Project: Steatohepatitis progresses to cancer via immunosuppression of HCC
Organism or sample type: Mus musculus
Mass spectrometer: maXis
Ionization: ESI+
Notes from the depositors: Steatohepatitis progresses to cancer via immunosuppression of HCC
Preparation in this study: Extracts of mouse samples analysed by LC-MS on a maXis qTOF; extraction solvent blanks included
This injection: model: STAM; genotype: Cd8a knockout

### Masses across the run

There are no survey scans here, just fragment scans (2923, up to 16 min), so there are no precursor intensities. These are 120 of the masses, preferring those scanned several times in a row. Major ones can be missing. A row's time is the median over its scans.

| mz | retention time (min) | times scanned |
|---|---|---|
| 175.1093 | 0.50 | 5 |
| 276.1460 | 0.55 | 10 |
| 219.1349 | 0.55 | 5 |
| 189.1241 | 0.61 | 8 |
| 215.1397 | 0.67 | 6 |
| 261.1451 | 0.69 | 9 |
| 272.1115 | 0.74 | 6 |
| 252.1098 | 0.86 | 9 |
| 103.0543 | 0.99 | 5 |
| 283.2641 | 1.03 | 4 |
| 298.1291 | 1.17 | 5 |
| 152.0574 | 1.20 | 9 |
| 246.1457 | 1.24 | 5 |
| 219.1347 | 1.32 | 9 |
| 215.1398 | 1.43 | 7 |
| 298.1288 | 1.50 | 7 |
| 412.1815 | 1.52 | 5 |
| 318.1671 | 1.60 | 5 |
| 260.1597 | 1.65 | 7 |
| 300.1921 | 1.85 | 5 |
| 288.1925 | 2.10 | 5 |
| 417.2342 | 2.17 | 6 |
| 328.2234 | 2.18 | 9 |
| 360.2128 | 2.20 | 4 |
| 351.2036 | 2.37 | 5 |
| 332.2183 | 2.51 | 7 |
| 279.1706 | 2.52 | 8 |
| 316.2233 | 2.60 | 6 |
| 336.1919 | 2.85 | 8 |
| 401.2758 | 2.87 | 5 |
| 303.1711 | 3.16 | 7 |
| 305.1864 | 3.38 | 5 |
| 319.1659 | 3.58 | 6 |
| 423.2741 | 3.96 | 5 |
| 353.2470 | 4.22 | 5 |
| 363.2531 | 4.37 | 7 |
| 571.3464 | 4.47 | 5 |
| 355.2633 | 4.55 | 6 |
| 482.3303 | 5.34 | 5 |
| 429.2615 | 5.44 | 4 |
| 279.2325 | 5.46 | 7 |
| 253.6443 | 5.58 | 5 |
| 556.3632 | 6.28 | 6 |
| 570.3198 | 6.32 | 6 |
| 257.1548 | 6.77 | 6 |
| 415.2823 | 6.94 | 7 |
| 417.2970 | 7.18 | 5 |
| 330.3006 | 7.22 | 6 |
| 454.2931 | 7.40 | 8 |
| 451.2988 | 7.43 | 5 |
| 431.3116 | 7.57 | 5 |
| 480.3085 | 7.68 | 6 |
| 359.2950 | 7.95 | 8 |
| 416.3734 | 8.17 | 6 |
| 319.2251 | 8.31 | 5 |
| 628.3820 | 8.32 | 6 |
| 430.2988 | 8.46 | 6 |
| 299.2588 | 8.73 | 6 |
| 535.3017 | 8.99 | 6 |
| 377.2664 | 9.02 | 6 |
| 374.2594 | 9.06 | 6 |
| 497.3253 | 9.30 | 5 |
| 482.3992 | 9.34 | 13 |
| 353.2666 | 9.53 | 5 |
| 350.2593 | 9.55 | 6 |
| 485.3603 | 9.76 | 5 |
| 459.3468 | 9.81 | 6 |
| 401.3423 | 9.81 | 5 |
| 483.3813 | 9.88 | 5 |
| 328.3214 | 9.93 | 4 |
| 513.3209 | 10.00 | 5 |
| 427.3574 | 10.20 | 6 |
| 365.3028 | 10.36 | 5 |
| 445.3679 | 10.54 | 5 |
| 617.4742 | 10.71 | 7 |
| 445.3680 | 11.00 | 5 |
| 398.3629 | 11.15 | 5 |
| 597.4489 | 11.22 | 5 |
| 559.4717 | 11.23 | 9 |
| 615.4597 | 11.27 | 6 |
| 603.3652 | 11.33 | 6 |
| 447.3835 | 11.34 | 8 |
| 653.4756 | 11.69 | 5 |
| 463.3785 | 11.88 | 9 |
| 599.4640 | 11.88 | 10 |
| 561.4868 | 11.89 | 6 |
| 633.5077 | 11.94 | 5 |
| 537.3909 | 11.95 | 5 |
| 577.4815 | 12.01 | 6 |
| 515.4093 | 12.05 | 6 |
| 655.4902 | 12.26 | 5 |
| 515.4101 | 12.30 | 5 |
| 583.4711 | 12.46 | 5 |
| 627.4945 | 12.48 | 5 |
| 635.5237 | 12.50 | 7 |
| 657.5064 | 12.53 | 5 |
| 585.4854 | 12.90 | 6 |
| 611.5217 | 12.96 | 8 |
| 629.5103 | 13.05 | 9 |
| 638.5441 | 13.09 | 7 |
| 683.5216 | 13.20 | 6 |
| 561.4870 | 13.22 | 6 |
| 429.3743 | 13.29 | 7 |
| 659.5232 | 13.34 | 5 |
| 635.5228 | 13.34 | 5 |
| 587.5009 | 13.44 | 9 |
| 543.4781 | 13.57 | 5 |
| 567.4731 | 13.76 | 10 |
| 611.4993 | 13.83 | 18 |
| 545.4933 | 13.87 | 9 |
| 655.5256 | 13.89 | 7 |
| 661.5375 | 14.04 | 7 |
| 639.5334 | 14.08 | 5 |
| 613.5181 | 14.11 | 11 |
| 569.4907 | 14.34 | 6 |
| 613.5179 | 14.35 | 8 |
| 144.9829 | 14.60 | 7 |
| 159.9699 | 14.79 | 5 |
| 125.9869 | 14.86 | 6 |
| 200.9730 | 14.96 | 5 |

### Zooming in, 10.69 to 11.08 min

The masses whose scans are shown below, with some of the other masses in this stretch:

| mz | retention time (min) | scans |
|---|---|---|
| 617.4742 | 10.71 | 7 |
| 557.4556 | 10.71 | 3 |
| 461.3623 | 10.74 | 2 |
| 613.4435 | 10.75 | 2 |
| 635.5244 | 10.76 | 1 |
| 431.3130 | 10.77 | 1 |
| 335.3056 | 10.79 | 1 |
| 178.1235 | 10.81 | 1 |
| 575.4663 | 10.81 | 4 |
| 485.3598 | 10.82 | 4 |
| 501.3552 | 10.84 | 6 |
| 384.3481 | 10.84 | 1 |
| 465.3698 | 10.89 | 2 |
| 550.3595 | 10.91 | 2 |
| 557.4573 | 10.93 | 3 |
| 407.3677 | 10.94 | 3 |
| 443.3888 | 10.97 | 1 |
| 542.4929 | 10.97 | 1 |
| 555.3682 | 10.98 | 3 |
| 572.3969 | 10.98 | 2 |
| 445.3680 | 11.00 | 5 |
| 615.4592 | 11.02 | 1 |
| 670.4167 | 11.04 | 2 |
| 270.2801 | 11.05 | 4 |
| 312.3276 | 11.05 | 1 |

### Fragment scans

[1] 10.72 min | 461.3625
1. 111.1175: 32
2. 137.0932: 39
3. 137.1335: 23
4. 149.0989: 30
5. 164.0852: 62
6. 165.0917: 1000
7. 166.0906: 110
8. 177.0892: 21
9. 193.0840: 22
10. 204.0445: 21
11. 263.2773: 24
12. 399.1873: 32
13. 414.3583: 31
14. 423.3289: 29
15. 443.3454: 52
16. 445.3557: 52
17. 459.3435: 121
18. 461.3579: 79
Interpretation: [M+H]+ of C29H48O4; a weak lead is 13'-carboxy-alpha-tocopherol, Cc1c(C)c2c(c(C)c1O)CCC(C)(CCCC(C)CCCC(C)CCCC(C)C(=O)O)O2 or something close to it. This scan alone may not settle the call.
Peak assignments:
  165.0917 = C10H13O2+
  461.3579 = C29H49O4+ precursor

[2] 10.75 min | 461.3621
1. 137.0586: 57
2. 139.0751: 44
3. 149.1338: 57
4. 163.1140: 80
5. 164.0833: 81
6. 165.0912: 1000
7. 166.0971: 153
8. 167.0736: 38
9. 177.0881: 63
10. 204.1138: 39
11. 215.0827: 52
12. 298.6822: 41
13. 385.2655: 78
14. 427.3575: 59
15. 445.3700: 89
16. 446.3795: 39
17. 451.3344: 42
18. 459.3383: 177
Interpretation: [M+H]+ of C29H48O4; a weak lead is 13'-carboxy-alpha-tocopherol, Cc1c(C)c2c(c(C)c1O)CCC(C)(CCCC(C)CCCC(C)CCCC(C)C(=O)O)O2 or something close to it. Class: Prenol lipids.
Peak assignments:
  137.0586 = C8H9O2+
  139.0751 = C8H11O2+
  165.0912 = C10H13O2+

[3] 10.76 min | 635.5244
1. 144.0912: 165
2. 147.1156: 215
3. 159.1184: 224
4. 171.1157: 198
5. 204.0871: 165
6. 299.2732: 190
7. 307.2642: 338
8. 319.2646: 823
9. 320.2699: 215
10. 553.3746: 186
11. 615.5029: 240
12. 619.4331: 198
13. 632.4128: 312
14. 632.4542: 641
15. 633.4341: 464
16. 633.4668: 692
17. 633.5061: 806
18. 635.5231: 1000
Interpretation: Ion formula probably C39H71O6+.

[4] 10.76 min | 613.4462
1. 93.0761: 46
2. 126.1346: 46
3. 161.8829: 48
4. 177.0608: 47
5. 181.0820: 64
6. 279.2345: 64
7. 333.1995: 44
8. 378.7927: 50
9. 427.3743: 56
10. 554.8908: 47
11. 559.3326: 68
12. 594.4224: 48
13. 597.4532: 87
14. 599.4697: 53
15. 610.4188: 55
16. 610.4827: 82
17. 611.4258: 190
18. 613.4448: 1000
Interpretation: Ion formula probably C38H61O6+. This scan alone may not settle the call.

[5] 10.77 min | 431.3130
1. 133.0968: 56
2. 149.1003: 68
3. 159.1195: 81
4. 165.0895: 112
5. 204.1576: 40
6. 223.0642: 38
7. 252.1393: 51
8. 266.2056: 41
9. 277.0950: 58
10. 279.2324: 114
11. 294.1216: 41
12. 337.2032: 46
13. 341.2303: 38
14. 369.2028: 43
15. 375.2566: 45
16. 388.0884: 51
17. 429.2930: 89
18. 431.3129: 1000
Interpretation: Ion formula probably C25H44NaO4+. Another ion of the same compound would help confirm this.

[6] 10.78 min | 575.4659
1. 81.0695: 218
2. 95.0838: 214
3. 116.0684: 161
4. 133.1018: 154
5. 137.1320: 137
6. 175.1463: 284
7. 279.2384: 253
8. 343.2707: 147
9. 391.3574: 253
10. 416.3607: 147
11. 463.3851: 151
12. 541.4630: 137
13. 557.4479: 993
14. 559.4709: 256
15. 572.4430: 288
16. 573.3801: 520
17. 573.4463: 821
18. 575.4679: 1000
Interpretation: Composition C36H63O5+; not identified further. This scan alone may not settle the call.

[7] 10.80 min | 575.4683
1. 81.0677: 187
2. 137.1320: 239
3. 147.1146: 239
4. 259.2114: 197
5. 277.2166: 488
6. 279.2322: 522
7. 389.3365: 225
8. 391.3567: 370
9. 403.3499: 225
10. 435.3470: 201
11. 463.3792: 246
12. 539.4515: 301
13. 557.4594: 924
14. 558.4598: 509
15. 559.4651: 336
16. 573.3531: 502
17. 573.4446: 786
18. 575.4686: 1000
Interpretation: Small ions: 137.1320 C10H17+.

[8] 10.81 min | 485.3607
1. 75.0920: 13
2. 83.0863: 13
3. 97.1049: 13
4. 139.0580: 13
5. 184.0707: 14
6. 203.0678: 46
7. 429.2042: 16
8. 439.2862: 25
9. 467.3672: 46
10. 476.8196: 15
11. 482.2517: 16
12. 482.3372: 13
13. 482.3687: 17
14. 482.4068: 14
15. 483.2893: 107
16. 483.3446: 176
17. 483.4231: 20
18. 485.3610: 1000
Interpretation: Small ions: 75.0920 C3H11N2+.

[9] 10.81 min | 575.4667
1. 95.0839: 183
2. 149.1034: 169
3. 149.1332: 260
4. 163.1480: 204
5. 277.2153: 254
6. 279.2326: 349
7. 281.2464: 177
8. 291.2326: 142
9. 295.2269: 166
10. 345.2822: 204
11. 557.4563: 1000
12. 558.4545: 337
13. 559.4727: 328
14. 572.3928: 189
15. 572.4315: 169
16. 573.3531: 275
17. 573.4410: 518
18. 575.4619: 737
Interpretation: Precursor loses H2O to 557.4563. Small ions: 163.1480 C12H19+.

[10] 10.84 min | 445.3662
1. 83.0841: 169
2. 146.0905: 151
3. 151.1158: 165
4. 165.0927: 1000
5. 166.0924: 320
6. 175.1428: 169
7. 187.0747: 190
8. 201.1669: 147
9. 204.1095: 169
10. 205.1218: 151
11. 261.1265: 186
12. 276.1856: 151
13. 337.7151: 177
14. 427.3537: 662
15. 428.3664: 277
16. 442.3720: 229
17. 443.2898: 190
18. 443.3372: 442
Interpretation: Ion formula probably C29H49O3+. This scan alone may not settle the call. Much of the strong signal is not assigned to this ion.

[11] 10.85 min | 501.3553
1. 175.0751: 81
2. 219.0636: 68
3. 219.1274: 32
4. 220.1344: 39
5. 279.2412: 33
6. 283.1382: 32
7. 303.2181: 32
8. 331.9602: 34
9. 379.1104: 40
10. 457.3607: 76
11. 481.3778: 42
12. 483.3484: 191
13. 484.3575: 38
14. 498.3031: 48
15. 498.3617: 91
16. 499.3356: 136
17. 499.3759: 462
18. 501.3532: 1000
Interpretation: Not annotated.

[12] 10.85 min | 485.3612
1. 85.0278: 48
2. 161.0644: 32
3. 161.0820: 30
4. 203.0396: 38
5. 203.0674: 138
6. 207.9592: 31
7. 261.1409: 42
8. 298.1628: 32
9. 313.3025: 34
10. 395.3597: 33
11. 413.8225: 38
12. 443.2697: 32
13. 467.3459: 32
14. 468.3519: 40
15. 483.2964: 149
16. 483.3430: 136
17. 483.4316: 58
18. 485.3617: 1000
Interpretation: Small ions: 161.0820 C8H9N4+, 85.0278 C4H5O2+.

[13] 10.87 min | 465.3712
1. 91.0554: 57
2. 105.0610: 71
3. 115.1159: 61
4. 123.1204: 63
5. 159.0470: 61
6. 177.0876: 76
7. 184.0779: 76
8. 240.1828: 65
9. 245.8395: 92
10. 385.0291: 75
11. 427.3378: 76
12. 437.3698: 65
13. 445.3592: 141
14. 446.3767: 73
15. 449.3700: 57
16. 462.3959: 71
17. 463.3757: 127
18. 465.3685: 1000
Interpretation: Composition C30H50NaO2+; not identified further. Another ion of the same compound would help confirm this.

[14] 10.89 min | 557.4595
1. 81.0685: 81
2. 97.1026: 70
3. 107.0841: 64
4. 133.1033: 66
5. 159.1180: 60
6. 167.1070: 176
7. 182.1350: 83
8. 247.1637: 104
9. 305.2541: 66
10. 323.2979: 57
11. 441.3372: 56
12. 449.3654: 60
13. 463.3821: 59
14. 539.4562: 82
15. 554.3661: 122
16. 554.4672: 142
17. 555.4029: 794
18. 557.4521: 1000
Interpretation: Small ions: 167.1070 C10H15O2+.

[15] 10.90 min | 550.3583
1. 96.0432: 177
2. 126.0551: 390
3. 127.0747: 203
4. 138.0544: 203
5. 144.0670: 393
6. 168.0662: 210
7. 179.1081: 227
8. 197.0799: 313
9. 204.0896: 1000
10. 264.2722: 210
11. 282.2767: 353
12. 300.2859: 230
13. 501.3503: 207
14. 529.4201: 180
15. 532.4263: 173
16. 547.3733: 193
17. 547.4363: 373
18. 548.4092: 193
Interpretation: Ion formula probably C27H52NO10+.

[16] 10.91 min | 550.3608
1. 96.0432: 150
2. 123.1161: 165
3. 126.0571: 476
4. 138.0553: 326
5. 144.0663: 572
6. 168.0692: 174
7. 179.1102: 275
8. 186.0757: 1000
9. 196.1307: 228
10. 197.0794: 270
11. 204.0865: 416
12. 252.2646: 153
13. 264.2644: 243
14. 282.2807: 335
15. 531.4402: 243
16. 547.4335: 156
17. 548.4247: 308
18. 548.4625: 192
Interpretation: Ion formula probably C27H52NO10+. This scan alone may not settle the call.

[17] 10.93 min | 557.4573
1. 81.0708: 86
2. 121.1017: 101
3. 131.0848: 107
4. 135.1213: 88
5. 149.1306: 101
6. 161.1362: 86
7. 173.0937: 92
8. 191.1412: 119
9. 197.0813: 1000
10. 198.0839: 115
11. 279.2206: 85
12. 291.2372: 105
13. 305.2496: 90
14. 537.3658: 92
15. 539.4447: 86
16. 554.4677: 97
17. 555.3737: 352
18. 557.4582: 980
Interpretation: Ion formula probably C36H61O4+.
Peak assignments:
  81.0708 = C6H9+
  121.1017 = C9H13+
  131.0848 = C10H11+
  197.0813 = C10H13O4+
  539.4447 = C36H59O3+ (loss of H2O)
  557.4582 = C36H61O4+ precursor

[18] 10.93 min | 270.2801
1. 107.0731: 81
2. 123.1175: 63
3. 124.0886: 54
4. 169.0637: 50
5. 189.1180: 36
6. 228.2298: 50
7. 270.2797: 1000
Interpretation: Ion formula probably C17H36NO+. This scan alone may not settle the call.

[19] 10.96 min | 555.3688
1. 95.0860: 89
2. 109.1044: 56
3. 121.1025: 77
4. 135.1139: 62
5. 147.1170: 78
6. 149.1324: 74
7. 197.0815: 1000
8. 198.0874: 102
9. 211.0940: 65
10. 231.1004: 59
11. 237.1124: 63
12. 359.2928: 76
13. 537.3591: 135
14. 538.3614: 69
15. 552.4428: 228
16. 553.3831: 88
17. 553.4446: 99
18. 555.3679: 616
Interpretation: Ion formula probably C34H51O6+.
Peak assignments:
  95.0860 = C7H11+
  147.1170 = C11H15+
  149.1324 = C11H17+
  197.0815 = C10H13O4+
  231.1004 = C14H15O3+
  237.1124 = C13H17O4+
  359.2928 = C24H39O2+
  537.3591 = C34H49O5+ (loss of H2O)
  555.3679 = C34H51O6+ precursor

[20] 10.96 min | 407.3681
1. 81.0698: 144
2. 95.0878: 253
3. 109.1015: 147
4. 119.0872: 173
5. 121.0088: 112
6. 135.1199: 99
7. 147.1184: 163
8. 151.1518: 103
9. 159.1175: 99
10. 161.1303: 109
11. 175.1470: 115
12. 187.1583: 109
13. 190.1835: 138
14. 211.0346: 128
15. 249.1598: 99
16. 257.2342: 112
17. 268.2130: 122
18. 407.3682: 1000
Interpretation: Ion formula probably C30H47+. This scan alone may not settle the call. Much of the strong signal is not assigned to this ion.

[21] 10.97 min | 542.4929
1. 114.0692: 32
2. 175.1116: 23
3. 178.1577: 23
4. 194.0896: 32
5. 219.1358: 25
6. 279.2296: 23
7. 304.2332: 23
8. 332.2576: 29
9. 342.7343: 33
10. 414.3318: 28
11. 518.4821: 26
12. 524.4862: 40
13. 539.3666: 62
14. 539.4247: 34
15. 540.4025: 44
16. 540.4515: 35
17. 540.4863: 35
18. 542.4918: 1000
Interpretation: Ion formula probably C36H64NO2+.

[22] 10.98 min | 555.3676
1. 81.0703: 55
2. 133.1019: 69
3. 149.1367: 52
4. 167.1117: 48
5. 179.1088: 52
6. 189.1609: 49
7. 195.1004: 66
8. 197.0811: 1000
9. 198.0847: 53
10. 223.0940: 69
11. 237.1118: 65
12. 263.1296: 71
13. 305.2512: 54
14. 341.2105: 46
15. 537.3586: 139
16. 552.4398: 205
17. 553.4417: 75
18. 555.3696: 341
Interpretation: Composition C34H51O6+; not identified further.
Peak assignments:
  81.0703 = C6H9+
  133.1019 = C10H13+
  195.1004 = C11H15O3+
  197.0811 = C10H13O4+
  237.1118 = C13H17O4+
  341.2105 = C22H29O3+
  537.3586 = C34H49O5+ (loss of H2O)
  555.3696 = C34H51O6+ precursor

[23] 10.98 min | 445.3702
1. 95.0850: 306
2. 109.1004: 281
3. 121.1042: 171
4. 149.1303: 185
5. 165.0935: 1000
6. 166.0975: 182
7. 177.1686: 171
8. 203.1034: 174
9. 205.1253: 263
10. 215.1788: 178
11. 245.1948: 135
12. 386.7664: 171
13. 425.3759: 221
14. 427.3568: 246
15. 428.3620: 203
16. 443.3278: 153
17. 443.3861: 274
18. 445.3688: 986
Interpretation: Small ions: 109.1004 C8H13+, 95.0850 C7H11+.

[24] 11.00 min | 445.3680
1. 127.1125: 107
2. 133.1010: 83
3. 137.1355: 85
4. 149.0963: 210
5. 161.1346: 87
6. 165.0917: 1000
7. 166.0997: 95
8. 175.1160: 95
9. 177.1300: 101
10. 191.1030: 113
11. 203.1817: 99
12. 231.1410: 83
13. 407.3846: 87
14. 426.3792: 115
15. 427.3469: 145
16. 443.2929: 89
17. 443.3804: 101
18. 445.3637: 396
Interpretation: Composition C29H49O3+; not identified further.
Peak assignments:
  127.1125 = C8H15O+
  133.1010 = C10H13+
  149.0963 = C10H13O+
  165.0917 = C10H13O2+
  445.3637 = C29H49O3+ precursor

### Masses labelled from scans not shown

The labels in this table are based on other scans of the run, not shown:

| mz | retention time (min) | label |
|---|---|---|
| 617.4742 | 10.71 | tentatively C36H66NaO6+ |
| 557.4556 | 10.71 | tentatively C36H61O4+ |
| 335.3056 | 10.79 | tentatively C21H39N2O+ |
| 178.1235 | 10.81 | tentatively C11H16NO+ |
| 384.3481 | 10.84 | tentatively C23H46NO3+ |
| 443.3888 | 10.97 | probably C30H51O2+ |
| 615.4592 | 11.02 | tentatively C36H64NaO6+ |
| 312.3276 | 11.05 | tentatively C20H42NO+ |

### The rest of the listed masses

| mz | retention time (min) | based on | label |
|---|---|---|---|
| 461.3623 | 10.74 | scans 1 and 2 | tentatively 13'-carboxy-alpha-tocopherol or an isomer, C29H48O4 [M+H]+ |
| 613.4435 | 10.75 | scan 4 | tentatively C38H61O6+ |
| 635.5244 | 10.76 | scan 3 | tentatively C39H71O6+ |
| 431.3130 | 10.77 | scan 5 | tentatively C25H44NaO4+ |
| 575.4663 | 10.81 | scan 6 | probably C36H63O5+ |
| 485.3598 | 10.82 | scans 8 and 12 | unknown |
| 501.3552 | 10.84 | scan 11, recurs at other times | unknown (perhaps background, or a peak's tail) |
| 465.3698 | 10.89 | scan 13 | probably C30H50NaO2+ |
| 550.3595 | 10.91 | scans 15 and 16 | tentatively C27H52NO10+ |
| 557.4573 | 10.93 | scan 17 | tentatively C36H61O4+ |
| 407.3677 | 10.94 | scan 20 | tentatively C30H47+ (the spectrum may be mixed) |
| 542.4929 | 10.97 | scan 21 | tentatively C36H64NO2+ |
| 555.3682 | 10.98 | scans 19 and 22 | tentatively C34H51O6+ |
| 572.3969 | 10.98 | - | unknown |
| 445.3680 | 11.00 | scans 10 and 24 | tentatively C29H49O3+ (the spectrum may be mixed) |
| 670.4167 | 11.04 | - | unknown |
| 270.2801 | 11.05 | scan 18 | tentatively C17H36NO+ |